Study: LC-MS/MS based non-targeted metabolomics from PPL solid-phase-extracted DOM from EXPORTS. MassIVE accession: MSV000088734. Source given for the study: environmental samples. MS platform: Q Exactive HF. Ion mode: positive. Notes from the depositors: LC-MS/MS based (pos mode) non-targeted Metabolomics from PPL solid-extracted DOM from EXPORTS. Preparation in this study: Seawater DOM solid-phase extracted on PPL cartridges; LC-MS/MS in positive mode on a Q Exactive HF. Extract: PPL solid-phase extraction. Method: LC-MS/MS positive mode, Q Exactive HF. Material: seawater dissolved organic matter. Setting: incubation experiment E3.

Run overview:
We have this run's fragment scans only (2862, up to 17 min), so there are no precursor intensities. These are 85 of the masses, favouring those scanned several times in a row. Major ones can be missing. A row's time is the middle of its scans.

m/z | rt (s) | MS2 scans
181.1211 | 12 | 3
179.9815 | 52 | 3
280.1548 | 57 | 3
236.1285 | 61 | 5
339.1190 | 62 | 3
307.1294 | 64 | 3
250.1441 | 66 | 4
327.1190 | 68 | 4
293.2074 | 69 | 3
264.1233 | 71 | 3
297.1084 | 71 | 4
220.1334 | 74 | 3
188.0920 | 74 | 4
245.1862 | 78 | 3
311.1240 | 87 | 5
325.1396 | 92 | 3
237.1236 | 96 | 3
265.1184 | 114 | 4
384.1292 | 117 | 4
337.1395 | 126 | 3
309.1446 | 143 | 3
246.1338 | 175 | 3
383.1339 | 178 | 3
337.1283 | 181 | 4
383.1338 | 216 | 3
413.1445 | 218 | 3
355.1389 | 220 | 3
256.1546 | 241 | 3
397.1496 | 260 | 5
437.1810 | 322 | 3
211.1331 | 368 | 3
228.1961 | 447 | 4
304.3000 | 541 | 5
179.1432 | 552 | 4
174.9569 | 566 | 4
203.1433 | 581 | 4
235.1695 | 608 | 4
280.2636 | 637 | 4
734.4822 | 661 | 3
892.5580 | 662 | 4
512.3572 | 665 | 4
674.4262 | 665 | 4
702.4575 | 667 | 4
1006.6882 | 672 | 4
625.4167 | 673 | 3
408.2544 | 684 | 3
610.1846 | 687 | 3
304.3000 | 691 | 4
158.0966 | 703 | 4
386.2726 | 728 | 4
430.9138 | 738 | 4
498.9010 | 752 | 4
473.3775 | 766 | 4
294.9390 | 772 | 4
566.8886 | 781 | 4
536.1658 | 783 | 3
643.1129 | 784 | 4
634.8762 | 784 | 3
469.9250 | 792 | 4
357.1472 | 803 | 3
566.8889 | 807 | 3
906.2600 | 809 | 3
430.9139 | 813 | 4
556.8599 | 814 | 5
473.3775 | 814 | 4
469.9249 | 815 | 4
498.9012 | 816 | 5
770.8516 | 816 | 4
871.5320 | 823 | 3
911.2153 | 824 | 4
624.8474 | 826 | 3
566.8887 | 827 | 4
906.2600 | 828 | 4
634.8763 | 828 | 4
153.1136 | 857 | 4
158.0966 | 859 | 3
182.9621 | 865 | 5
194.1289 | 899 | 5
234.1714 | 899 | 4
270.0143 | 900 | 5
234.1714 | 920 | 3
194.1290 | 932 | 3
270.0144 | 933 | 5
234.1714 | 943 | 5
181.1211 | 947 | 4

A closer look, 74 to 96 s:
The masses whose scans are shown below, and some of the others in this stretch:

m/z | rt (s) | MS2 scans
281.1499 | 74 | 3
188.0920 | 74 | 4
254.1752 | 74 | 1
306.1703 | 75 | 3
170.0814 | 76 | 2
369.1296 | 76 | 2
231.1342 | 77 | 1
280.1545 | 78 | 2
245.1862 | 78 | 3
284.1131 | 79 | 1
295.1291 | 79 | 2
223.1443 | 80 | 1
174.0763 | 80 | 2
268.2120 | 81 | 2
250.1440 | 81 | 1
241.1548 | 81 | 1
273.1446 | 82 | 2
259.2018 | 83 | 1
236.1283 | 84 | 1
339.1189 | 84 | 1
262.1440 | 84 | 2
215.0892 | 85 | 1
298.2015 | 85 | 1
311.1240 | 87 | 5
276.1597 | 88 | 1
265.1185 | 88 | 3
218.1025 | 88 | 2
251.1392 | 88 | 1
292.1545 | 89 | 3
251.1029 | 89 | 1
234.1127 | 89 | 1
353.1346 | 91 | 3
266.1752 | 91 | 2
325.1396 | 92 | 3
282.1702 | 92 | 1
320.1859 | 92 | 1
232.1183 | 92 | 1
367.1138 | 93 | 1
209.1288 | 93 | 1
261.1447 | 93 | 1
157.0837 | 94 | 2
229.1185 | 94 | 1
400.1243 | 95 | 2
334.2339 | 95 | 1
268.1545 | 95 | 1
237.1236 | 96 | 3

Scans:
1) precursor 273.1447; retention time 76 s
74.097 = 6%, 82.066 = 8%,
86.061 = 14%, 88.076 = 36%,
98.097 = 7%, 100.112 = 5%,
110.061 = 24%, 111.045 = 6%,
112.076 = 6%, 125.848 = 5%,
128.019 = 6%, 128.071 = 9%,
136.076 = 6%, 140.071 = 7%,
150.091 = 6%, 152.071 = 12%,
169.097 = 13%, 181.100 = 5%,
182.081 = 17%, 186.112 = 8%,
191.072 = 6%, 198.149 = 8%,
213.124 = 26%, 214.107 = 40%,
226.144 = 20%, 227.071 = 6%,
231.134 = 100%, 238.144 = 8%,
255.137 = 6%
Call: Ion formula C12H21N2O5+; adduct and structure open. Confidence 0.99.
Peak formulas, by exact mass: 74.097 = C4H12N+ (loss of C8H9NO5); 82.066 = C5H8N+ (loss of C7H13NO5); 86.061 = C4H8NO+ (loss of C8H13NO4); 88.076 = C4H10NO+ (loss of C8H11NO4); 98.097 = C6H12N+ (loss of C6H9NO5); 100.112 = C6H14N+ (loss of C6H7NO5); 110.061 = C6H8NO+ (loss of C6H13NO4); 111.045 = C6H7O2+ (loss of C6H14N2O3); 112.076 = C6H10NO+ (loss of C6H11NO4); 128.071 = C6H10NO2+ (loss of C6H11NO3); 136.076 = C8H10NO+ (loss of C4H11NO4); 140.071 = C7H10NO2+ (loss of C5H11NO3); 150.091 = C9H12NO+ (loss of C3H9NO4); 152.071 = C8H10NO2+ (loss of C4H11NO3); 182.081 = C9H12NO3+ (loss of C3H9NO2); 191.072 = C11H11O3+; 198.149 = C11H20NO2+ (loss of CHNO3); 213.124 = C10H17N2O3+ (loss of C2H4O2); 214.107 = C10H16NO4+ (loss of C2H5NO); 231.134 = C10H19N2O4+ (loss of C2H2O)

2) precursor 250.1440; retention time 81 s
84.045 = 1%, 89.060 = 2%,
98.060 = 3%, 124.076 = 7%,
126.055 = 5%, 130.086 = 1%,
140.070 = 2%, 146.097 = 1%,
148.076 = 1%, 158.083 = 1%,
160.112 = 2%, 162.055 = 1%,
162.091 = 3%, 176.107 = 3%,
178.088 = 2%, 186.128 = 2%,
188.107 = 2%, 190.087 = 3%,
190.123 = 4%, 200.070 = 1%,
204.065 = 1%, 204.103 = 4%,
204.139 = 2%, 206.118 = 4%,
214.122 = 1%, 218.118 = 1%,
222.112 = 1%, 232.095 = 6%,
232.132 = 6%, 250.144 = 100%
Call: Ion formula C14H20NO3+; adduct and structure open. Confidence 0.99.
Peak formulas, by exact mass: 84.045 = C4H6NO+ (loss of C10H14O2); 98.060 = C5H8NO+ (loss of C9H12O2); 124.076 = C7H10NO+ (loss of C7H10O2); 126.055 = C6H8NO2+ (loss of C8H12O); 130.086 = C6H12NO2+ (loss of C8H8O); 140.070 = C7H10NO2+ (loss of C7H10O); 146.097 = C10H12N+ (loss of C4H8O3); 148.076 = C9H10NO+ (loss of C5H10O2); 158.083 = C7H12NO3+ (loss of C7H8); 160.112 = C11H14N+ (loss of C3H6O3); 162.055 = C9H8NO2+ (loss of C5H12O); 162.091 = C10H12NO+ (loss of C4H8O2); 176.107 = C11H14NO+ (loss of C3H6O2); 178.088 = C10H12NO2+ (loss of C4H8O); 186.128 = C13H16N+ (loss of CH2O2 + H2O); 188.107 = C12H14NO+ (loss of C2H6O2); 190.087 = C11H12NO2+ (loss of C3H8O); 190.123 = C12H16NO+ (loss of C2H4O2); 204.103 = C12H14NO2+ (loss of C2H6O); 204.139 = C13H18NO+ (loss of CH2O2); 206.118 = C12H16NO2+ (loss of C2H4O); 218.118 = C13H16NO2+ (loss of CH4O); 250.144 = C14H20NO3+ (precursor)

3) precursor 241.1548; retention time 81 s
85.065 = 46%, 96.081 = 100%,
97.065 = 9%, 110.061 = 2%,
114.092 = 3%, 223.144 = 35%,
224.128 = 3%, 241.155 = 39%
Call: Ion formula C12H21N2O3+; adduct and structure open. Confidence 1.00.
Peak formulas, by exact mass: 85.065 = C5H9O+ (loss of C7H12N2O2); 96.081 = C6H10N+ (loss of C6H11NO3); 97.065 = C6H9O+ (loss of C6H12N2O2); 223.144 = C12H19N2O2+ (loss of H2O); 241.155 = C12H21N2O3+ (precursor)

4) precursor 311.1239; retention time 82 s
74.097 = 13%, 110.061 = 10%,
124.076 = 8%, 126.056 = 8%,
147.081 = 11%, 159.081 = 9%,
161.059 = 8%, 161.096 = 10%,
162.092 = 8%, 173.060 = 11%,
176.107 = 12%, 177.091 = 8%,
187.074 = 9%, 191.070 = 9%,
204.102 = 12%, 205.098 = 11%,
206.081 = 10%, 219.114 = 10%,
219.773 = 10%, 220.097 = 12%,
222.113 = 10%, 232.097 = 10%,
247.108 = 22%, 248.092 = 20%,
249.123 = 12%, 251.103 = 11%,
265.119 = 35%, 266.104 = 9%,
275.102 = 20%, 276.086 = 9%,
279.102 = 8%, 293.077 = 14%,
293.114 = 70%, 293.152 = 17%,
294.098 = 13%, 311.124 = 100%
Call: C14H19N2O6+; most likely C14H18N2O6 as [M+H]+. No structure assigned. Confidence 0.84.
Peak formulas, by exact mass: 74.097 = C4H12N+; 110.061 = C6H8NO+; 124.076 = C7H10NO+ (loss of C7H9NO5); 126.056 = C6H8NO2+ (loss of C8H11NO4); 147.081 = C10H11O+ (loss of C4H8N2O5); 159.081 = C11H11O+ (loss of C3H8N2O5); 161.059 = C10H9O2+ (loss of C4H10N2O4); 161.096 = C11H13O+ (loss of C3H6N2O5); 162.092 = C10H12NO+ (loss of C4H7NO5); 173.060 = C11H9O2+ (loss of C3H10N2O4); 176.107 = C11H14NO+ (loss of C3H5NO5); 204.102 = C12H14NO2+ (loss of C2H5NO4); 205.098 = C11H13N2O2+ (loss of C3H6O4); 206.081 = C11H12NO3+ (loss of C3H7NO3); 219.114 = C12H15N2O2+ (loss of C2H4O4); 220.097 = C12H14NO3+ (loss of C2H5NO3); 222.113 = C12H16NO3+ (loss of C2H3NO3); 247.108 = C13H15N2O3+ (loss of CH2O2 + H2O); 248.092 = C13H14NO4+ (loss of CH5NO2); 251.103 = C12H15N2O4+ (loss of C2H4O2); 265.119 = C13H17N2O4+ (loss of CH2O2); 293.114 = C14H17N2O5+ (loss of H2O); 294.098 = C14H16NO6+ (loss of NH3); 311.124 = C14H19N2O6+ (precursor)

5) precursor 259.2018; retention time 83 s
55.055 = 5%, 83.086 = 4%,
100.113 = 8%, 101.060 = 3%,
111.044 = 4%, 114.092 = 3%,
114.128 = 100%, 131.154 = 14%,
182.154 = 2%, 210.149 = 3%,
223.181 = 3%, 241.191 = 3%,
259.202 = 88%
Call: C13H27N2O3+; most likely C13H26N2O3 as [M+H]+. No structure assigned. Confidence 1.00. Class: Fatty Acyls.
Chance of each structure for C13H26N2O3 [M+H]+: CNCCCCCCNC(=O)CCCCC(=O)O (in silico): 0.17; none of these: 0.83
Peak formulas, by exact mass: 55.055 = C4H7+; 100.113 = C6H14N+ (loss of C7H13NO3); 111.044 = C6H7O2+; 114.128 = C7H16N+ (loss of C6H11NO3); 131.154 = C7H19N2+ (loss of C6H8O3); 259.202 = C13H27N2O3+ (precursor)

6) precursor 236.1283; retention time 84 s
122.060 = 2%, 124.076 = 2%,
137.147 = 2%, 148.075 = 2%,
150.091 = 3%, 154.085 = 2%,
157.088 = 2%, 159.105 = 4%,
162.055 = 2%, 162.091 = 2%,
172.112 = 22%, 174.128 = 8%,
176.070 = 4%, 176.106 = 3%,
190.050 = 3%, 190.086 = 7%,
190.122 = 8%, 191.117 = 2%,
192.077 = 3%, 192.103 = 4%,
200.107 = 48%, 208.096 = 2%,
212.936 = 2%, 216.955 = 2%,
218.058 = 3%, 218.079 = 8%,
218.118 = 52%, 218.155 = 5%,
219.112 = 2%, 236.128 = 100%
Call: C13H18NO3+; most likely C13H17NO3 as [M+H]+. No structure assigned. Confidence 0.91.
Chance of each structure for C13H17NO3 [M+H]+: Virosine B, O=C1C=C2CC3C(O)CC2(O1)C1CCCCN31: 0.08; O=C1C=C2CC(O)C3CC2(O1)C1CCCCN31: 0.04; none of these: 0.88
Peak formulas, by exact mass: 148.075 = C9H10NO+ (loss of C4H8O2); 150.091 = C9H12NO+ (loss of C4H6O2); 172.112 = C12H14N+ (loss of CH2O2 + H2O); 174.128 = C12H16N+ (loss of CH2O3); 176.070 = C10H10NO2+ (loss of C3H8O); 190.086 = C11H12NO2+ (loss of C2H6O); 192.103 = C11H14NO2+ (loss of C2H4O); 200.107 = C13H14NO+ (loss of 2 H2O); 218.118 = C13H16NO2+ (loss of H2O); 236.128 = C13H18NO3+ (precursor)

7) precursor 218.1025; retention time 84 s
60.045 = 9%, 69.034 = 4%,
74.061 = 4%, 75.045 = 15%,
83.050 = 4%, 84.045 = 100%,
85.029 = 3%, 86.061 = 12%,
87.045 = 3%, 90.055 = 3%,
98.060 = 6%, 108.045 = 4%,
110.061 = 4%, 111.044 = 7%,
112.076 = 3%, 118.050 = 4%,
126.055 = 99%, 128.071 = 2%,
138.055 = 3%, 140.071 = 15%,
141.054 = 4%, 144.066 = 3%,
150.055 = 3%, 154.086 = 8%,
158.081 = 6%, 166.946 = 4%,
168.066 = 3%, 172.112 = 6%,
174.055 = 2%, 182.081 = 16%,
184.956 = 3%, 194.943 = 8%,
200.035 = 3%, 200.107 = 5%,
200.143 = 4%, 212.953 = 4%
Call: Ion formula C9H16NO5+; adduct and structure open. Confidence 0.99.
Chance of each structure for C9H17NO6 [M+H-H2O]+: COCC1OC(O)C(NC(C)=O)C(O)C1O: 0.16; COC1C(CO)OC(O)C(NC(C)=O)C1O: 0.05; COC1C(O)C(CO)OC(O)C1NC(C)=O: 0.03; none of these: 0.76
Peak formulas, by exact mass: 60.045 = C2H6NO+ (loss of C7H10O4); 74.061 = C3H8NO+ (loss of C6H8O4); 75.045 = C3H7O2+ (loss of C6H9NO3); 84.045 = C4H6NO+ (loss of C5H10O4); 86.061 = C4H8NO+ (loss of C5H8O4); 98.060 = C5H8NO+ (loss of C4H8O4); 111.044 = C6H7O2+ (loss of C3H9NO3); 118.050 = C4H8NO3+ (loss of C5H8O2); 126.055 = C6H8NO2+ (loss of C3H8O3); 140.071 = C7H10NO2+ (loss of C2H6O3); 154.086 = C8H12NO2+ (loss of CH2O2 + H2O); 158.081 = C7H12NO3+ (loss of C2H4O2); 182.081 = C9H12NO3+ (loss of 2 H2O)

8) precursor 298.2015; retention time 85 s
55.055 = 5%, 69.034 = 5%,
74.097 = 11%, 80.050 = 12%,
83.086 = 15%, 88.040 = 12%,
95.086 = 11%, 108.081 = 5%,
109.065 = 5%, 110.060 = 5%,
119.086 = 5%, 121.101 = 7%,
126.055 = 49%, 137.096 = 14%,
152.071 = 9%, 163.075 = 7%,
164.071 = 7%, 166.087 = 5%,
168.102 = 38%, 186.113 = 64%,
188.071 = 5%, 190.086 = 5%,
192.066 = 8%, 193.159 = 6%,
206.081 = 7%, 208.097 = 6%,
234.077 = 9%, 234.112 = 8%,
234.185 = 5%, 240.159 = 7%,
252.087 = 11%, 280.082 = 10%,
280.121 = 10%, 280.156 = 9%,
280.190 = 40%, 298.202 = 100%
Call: Ion formula C16H28NO4+; adduct and structure open. Confidence 1.00.
Peak formulas, by exact mass: 55.055 = C4H7+; 69.034 = C4H5O+; 74.097 = C4H12N+; 80.050 = C5H6N+; 83.086 = C6H11+; 88.040 = C3H6NO2+; 95.086 = C7H11+; 108.081 = C7H10N+ (loss of C9H18O4); 109.065 = C7H9O+ (loss of C9H19NO3); 110.060 = C6H8NO+ (loss of C10H20O3); 119.086 = C9H11+ (loss of C7H17NO4); 121.101 = C9H13+ (loss of C7H15NO4); 126.055 = C6H8NO2+ (loss of C10H20O2); 137.096 = C9H13O+ (loss of C7H15NO3); 152.071 = C8H10NO2+ (loss of C8H18O2); 166.087 = C9H12NO2+ (loss of C7H16O2); 168.102 = C9H14NO2+ (loss of C7H14O2); 186.113 = C9H16NO3+ (loss of C7H12O); 193.159 = C13H21O+ (loss of C3H7NO3); 234.185 = C15H24NO+ (loss of CH2O2 + H2O); 298.202 = C16H28NO4+ (precursor)

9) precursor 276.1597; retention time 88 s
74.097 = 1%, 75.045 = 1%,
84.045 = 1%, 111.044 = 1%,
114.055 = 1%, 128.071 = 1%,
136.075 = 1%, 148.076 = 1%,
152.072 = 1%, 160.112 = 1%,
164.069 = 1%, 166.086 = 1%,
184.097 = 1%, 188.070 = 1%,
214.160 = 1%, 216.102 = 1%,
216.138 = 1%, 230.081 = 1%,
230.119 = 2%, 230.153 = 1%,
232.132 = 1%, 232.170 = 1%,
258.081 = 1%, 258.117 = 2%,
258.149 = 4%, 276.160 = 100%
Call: Ion formula C16H22NO3+; adduct and structure open. Confidence 0.97.
Chance of each structure for C16H21NO3 [M+H]+: Annotine, CC12CC34C5CCCN3CC=CC4(O)C1CC5OC2=O: 0.08; 2-[[(E)-hept-2-enoyl]amino]-3-phenylpropanoic acid, CCCCC=CC(=O)NC(Cc1ccccc1)C(=O)O: 0.04; none of these: 0.88
Peak formulas, by exact mass: 74.097 = C4H12N+; 75.045 = C3H7O2+; 84.045 = C4H6NO+ (loss of C12H16O2); 111.044 = C6H7O2+ (loss of C10H15NO); 114.055 = C5H8NO2+ (loss of C11H14O); 128.071 = C6H10NO2+ (loss of C10H12O); 136.075 = C8H10NO+ (loss of C8H12O2); 148.076 = C9H10NO+ (loss of C7H12O2); 152.072 = C8H10NO2+ (loss of C8H12O); 160.112 = C11H14N+ (loss of C5H8O3); 166.086 = C9H12NO2+ (loss of C7H10O); 184.097 = C9H14NO3+ (loss of C7H8); 214.160 = C15H20N+ (loss of CH2O3); 216.102 = C13H14NO2+ (loss of C3H8O); 216.138 = C14H18NO+ (loss of C2H4O2); 230.119 = C14H16NO2+ (loss of C2H6O); 232.170 = C15H22NO+ (loss of CO2); 258.149 = C16H20NO2+ (loss of H2O); 276.160 = C16H22NO3+ (precursor)

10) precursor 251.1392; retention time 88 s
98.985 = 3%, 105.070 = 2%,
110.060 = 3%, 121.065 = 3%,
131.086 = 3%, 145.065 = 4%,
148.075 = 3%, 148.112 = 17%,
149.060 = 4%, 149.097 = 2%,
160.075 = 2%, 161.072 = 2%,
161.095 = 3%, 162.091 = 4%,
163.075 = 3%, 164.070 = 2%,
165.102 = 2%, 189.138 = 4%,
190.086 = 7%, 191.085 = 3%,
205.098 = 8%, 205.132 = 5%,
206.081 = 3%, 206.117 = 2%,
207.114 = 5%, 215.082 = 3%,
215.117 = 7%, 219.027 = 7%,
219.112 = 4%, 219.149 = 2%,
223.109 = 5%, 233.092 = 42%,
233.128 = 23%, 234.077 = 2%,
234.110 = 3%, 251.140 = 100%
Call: Ion formula C13H19N2O3+; adduct and structure open.

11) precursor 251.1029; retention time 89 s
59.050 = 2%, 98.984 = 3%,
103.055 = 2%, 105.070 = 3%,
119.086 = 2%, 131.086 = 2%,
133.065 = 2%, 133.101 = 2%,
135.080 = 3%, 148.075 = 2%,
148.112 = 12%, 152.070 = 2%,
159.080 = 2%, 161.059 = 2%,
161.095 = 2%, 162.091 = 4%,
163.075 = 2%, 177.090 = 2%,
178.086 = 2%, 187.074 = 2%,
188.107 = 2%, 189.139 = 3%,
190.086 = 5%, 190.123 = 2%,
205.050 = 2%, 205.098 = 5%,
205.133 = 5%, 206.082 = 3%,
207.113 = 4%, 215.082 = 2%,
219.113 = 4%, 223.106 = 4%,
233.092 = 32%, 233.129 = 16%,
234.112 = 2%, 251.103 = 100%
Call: Ion formula C12H15N2O4+; adduct and structure open. Confidence 0.98.
Peak formulas, by exact mass: 59.050 = C3H7O+ (loss of C9H8N2O3); 103.055 = C8H7+ (loss of C4H8N2O4); 105.070 = C8H9+ (loss of C4H6N2O4); 119.086 = C9H11+ (loss of C3H4N2O4); 131.086 = C10H11+ (loss of C2H4N2O4); 133.065 = C9H9O+ (loss of C3H6N2O3); 133.101 = C10H13+ (loss of C2H2N2O4); 135.080 = C9H11O+ (loss of C3H4N2O3); 148.112 = C10H14N+ (loss of C2HNO4); 162.091 = C10H12NO+ (loss of C2H3NO3); 178.086 = C10H12NO2+ (loss of C2H3NO2); 190.086 = C11H12NO2+ (loss of CH3NO2); 205.050 = C11H9O4+ (loss of CH6N2); 205.098 = C11H13N2O2+ (loss of CH2O2); 206.082 = C11H12NO3+ (loss of CH3NO); 207.113 = C11H15N2O2+ (loss of CO2); 215.082 = C12H11N2O2+ (loss of 2 H2O); 233.092 = C12H13N2O3+ (loss of H2O); 251.103 = C12H15N2O4+ (precursor)

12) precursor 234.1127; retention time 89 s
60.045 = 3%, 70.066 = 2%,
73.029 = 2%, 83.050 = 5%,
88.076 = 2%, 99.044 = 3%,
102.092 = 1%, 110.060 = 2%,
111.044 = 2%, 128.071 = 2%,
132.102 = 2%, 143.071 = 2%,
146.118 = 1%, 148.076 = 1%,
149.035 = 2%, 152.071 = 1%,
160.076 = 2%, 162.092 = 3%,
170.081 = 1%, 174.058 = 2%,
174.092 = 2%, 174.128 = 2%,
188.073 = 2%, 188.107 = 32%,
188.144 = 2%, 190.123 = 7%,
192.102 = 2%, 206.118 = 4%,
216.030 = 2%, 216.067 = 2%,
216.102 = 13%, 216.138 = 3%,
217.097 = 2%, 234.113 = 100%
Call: Ion formula C13H16NO3+; adduct and structure open. Confidence 1.00.
Peak formulas, by exact mass: 60.045 = C2H6NO+ (loss of C11H10O2); 70.066 = C4H8N+ (loss of C9H8O3); 73.029 = C3H5O2+ (loss of C10H11NO); 83.050 = C5H7O+ (loss of C8H9NO2); 88.076 = C4H10NO+ (loss of C9H6O2); 99.044 = C5H7O2+ (loss of C8H9NO); 110.060 = C6H8NO+ (loss of C7H8O2); 111.044 = C6H7O2+ (loss of C7H9NO); 128.071 = C6H10NO2+ (loss of C7H6O); 143.071 = C7H11O3+ (loss of C6H5N); 148.076 = C9H10NO+ (loss of C4H6O2); 152.071 = C8H10NO2+ (loss of C5H6O); 160.076 = C10H10NO+ (loss of C3H6O2); 162.092 = C10H12NO+ (loss of C3H4O2); 174.092 = C11H12NO+ (loss of C2H4O2); 188.107 = C12H14NO+ (loss of CH2O2); 190.123 = C12H16NO+ (loss of CO2); 192.102 = C11H14NO2+ (loss of C2H2O); 206.118 = C12H16NO2+ (loss of CO); 234.113 = C13H16NO3+ (precursor)

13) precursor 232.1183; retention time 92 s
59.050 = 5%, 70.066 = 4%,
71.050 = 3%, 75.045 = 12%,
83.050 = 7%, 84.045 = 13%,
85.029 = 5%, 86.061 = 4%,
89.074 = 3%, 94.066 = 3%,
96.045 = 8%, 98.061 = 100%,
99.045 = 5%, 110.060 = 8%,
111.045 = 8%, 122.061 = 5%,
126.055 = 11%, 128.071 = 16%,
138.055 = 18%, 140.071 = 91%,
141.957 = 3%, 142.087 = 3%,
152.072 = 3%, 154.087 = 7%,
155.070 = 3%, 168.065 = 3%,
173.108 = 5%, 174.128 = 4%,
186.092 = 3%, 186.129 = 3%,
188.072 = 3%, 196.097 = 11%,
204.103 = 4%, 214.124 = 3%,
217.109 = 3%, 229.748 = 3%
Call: Ion formula C10H18NO5+; adduct and structure open. Confidence 0.99.
Peak formulas, by exact mass: 59.050 = C3H7O+ (loss of C7H11NO4); 75.045 = C3H7O2+ (loss of C7H11NO3); 83.050 = C5H7O+ (loss of C5H11NO4); 84.045 = C4H6NO+ (loss of C6H12O4); 85.029 = C4H5O2+ (loss of C6H13NO3); 96.045 = C5H6NO+ (loss of C5H12O4); 98.061 = C5H8NO+ (loss of C5H10O4); 99.045 = C5H7O2+ (loss of C5H11NO3); 110.060 = C6H8NO+ (loss of C4H10O4); 111.045 = C6H7O2+ (loss of C4H11NO3); 122.061 = C7H8NO+; 126.055 = C6H8NO2+ (loss of C4H10O3); 128.071 = C6H10NO2+ (loss of C4H8O3); 138.055 = C7H8NO2+; 140.071 = C7H10NO2+ (loss of C3H8O3); 154.087 = C8H12NO2+ (loss of C2H6O3); 196.097 = C10H14NO3+ (loss of 2 H2O)

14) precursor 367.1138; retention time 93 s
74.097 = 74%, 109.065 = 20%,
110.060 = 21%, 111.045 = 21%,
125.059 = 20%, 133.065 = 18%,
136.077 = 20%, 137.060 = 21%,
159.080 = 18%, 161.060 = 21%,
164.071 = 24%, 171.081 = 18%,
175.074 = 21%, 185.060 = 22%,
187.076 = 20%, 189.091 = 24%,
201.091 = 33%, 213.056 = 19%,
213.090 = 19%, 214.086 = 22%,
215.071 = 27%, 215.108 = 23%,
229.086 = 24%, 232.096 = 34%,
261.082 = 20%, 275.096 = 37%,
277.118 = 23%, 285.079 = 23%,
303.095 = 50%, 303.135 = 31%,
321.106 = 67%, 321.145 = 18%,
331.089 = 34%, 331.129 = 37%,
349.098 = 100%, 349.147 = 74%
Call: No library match. Formula: undetermined. Low-mass fragments fit 171.081 C12H11O+, 136.077 C8H10NO+, 111.045 C6H7O2+, 110.060 C6H8NO+, 109.065 C7H9O+, 74.097 C4H12N+. Possible markers: 136.077 (tyrosine immonium).

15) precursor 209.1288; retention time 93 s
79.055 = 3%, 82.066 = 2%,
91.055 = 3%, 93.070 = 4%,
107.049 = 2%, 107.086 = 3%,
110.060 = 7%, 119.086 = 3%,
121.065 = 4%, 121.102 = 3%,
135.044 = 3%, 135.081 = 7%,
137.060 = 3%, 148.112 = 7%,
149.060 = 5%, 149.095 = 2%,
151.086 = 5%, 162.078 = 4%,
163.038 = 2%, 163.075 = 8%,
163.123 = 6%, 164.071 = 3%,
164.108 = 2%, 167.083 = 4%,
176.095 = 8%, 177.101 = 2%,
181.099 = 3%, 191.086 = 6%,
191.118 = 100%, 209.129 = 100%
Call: Ion formula C11H17N2O2+; adduct and structure open. Confidence 0.99.
Peak formulas, by exact mass: 93.070 = C7H9+ (loss of C4H8N2O2); 110.060 = C6H8NO+ (loss of C5H9NO); 121.065 = C8H9O+ (loss of C3H8N2O); 135.081 = C9H11O+ (loss of C2H6N2O); 148.112 = C10H14N+ (loss of CH3NO2); 149.060 = C9H9O2+ (loss of C2H8N2); 151.086 = C8H11N2O+ (loss of C3H6O); 163.123 = C10H15N2+ (loss of CH2O2); 191.118 = C11H15N2O+ (loss of H2O); 209.129 = C11H17N2O2+ (precursor)

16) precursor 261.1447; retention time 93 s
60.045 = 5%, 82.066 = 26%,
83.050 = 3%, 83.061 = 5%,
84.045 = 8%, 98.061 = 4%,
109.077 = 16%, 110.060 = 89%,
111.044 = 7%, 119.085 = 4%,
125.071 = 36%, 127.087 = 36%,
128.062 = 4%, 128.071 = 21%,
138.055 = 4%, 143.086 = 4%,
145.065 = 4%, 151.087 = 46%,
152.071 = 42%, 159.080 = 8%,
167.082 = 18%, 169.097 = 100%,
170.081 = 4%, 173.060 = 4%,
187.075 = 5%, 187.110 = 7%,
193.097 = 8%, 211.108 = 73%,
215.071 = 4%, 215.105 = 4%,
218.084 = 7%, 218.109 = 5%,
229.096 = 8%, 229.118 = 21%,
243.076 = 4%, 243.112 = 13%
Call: C11H21N2O5+; most likely C11H20N2O5 as [M+H]+. No structure assigned. Confidence 0.99. Class: Organooxygen compounds.
Peak formulas, by exact mass: 60.045 = C2H6NO+; 82.066 = C5H8N+ (loss of C6H13NO5); 83.061 = C4H7N2+ (loss of C7H14O5); 84.045 = C4H6NO+ (loss of C7H15NO4); 109.077 = C6H9N2+ (loss of C5H12O5); 110.060 = C6H8NO+ (loss of C5H13NO4); 111.044 = C6H7O2+ (loss of C5H14N2O3); 119.085 = C9H11+; 125.071 = C6H9N2O+ (loss of C5H12O4); 127.087 = C6H11N2O+ (loss of C5H10O4); 128.071 = C6H10NO2+ (loss of C5H11NO3); 151.087 = C8H11N2O+; 152.071 = C8H10NO2+; 167.082 = C8H11N2O2+; 169.097 = C8H13N2O2+ (loss of C3H8O3); 170.081 = C8H12NO3+ (loss of C3H9NO2); 211.108 = C10H15N2O3+; 229.118 = C10H17N2O4+ (loss of CH4O); 243.112 = C11H17NO5+•

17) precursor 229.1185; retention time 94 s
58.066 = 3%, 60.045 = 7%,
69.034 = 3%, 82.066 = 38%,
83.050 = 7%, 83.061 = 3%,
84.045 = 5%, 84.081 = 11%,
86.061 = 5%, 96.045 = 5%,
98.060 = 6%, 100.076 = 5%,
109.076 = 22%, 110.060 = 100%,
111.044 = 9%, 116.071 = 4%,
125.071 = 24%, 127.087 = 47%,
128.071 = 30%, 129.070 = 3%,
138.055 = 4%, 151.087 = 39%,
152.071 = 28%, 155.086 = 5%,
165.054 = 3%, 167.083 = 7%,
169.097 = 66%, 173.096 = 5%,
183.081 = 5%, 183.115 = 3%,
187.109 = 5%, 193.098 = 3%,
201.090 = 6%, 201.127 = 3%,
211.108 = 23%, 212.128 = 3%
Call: Ion formula C10H17N2O4+; adduct and structure open. Confidence 1.00.
Peak formulas, by exact mass: 60.045 = C2H6NO+ (loss of C8H11NO3); 82.066 = C5H8N+ (loss of C5H9NO4); 83.050 = C5H7O+ (loss of C5H10N2O3); 84.045 = C4H6NO+ (loss of C6H11NO3); 84.081 = C5H10N+ (loss of C5H7NO4); 86.061 = C4H8NO+ (loss of C6H9NO3); 96.045 = C5H6NO+ (loss of C5H11NO3); 98.060 = C5H8NO+ (loss of C5H9NO3); 100.076 = C5H10NO+ (loss of C5H7NO3); 109.076 = C6H9N2+ (loss of C4H8O4); 110.060 = C6H8NO+ (loss of C4H9NO3); 111.044 = C6H7O2+ (loss of C4H10N2O2); 116.071 = C5H10NO2+ (loss of C5H7NO2); 125.071 = C6H9N2O+ (loss of C4H8O3); 127.087 = C6H11N2O+ (loss of C4H6O3); 128.071 = C6H10NO2+ (loss of C4H7NO2); 138.055 = C7H8NO2+ (loss of C3H9NO2); 151.087 = C8H11N2O+ (loss of C2H6O3); 152.071 = C8H10NO2+ (loss of C2H7NO2); 167.083 = C8H11N2O2+ (loss of C2H6O2); 169.097 = C8H13N2O2+ (loss of C2H4O2); 187.109 = C8H15N2O3+ (loss of C2H2O); 211.108 = C10H15N2O3+ (loss of H2O)

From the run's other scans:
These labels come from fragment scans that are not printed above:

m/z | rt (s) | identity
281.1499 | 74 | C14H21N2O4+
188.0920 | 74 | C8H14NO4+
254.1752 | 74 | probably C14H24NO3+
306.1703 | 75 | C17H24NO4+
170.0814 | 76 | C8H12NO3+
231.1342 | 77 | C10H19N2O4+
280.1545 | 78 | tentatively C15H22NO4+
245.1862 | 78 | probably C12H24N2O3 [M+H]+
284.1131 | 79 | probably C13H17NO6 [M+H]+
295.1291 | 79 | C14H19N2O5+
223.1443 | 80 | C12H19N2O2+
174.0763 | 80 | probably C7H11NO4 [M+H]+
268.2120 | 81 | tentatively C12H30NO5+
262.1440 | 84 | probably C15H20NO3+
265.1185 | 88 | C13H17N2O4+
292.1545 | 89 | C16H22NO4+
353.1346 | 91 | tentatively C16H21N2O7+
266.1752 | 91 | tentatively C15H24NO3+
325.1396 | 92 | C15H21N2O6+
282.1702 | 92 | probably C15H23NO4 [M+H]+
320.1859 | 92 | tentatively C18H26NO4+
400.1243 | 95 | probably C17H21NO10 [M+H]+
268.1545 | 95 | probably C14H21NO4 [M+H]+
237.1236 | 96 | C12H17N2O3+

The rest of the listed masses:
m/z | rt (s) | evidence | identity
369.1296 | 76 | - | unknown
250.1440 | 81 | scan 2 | C14H20NO3+
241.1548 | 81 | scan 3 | C12H21N2O3+
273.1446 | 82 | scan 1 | C12H21N2O5+
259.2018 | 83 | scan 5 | probably C13H26N2O3 [M+H]+
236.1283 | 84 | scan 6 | probably C13H17NO3 [M+H]+
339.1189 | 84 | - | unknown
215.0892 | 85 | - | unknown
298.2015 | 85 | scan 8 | C16H28NO4+
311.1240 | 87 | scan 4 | probably C14H18N2O6 [M+H]+
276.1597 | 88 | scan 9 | C16H22NO3+
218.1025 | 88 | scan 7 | C9H16NO5+
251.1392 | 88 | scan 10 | probably C13H19N2O3+
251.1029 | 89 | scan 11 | C12H15N2O4+
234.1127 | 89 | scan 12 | C13H16NO3+
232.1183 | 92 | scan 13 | C10H18NO5+
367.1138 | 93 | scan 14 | unknown
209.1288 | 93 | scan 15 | C11H17N2O2+
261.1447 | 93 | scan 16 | probably C11H20N2O5 [M+H]+
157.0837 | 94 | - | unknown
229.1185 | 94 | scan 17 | C10H17N2O4+
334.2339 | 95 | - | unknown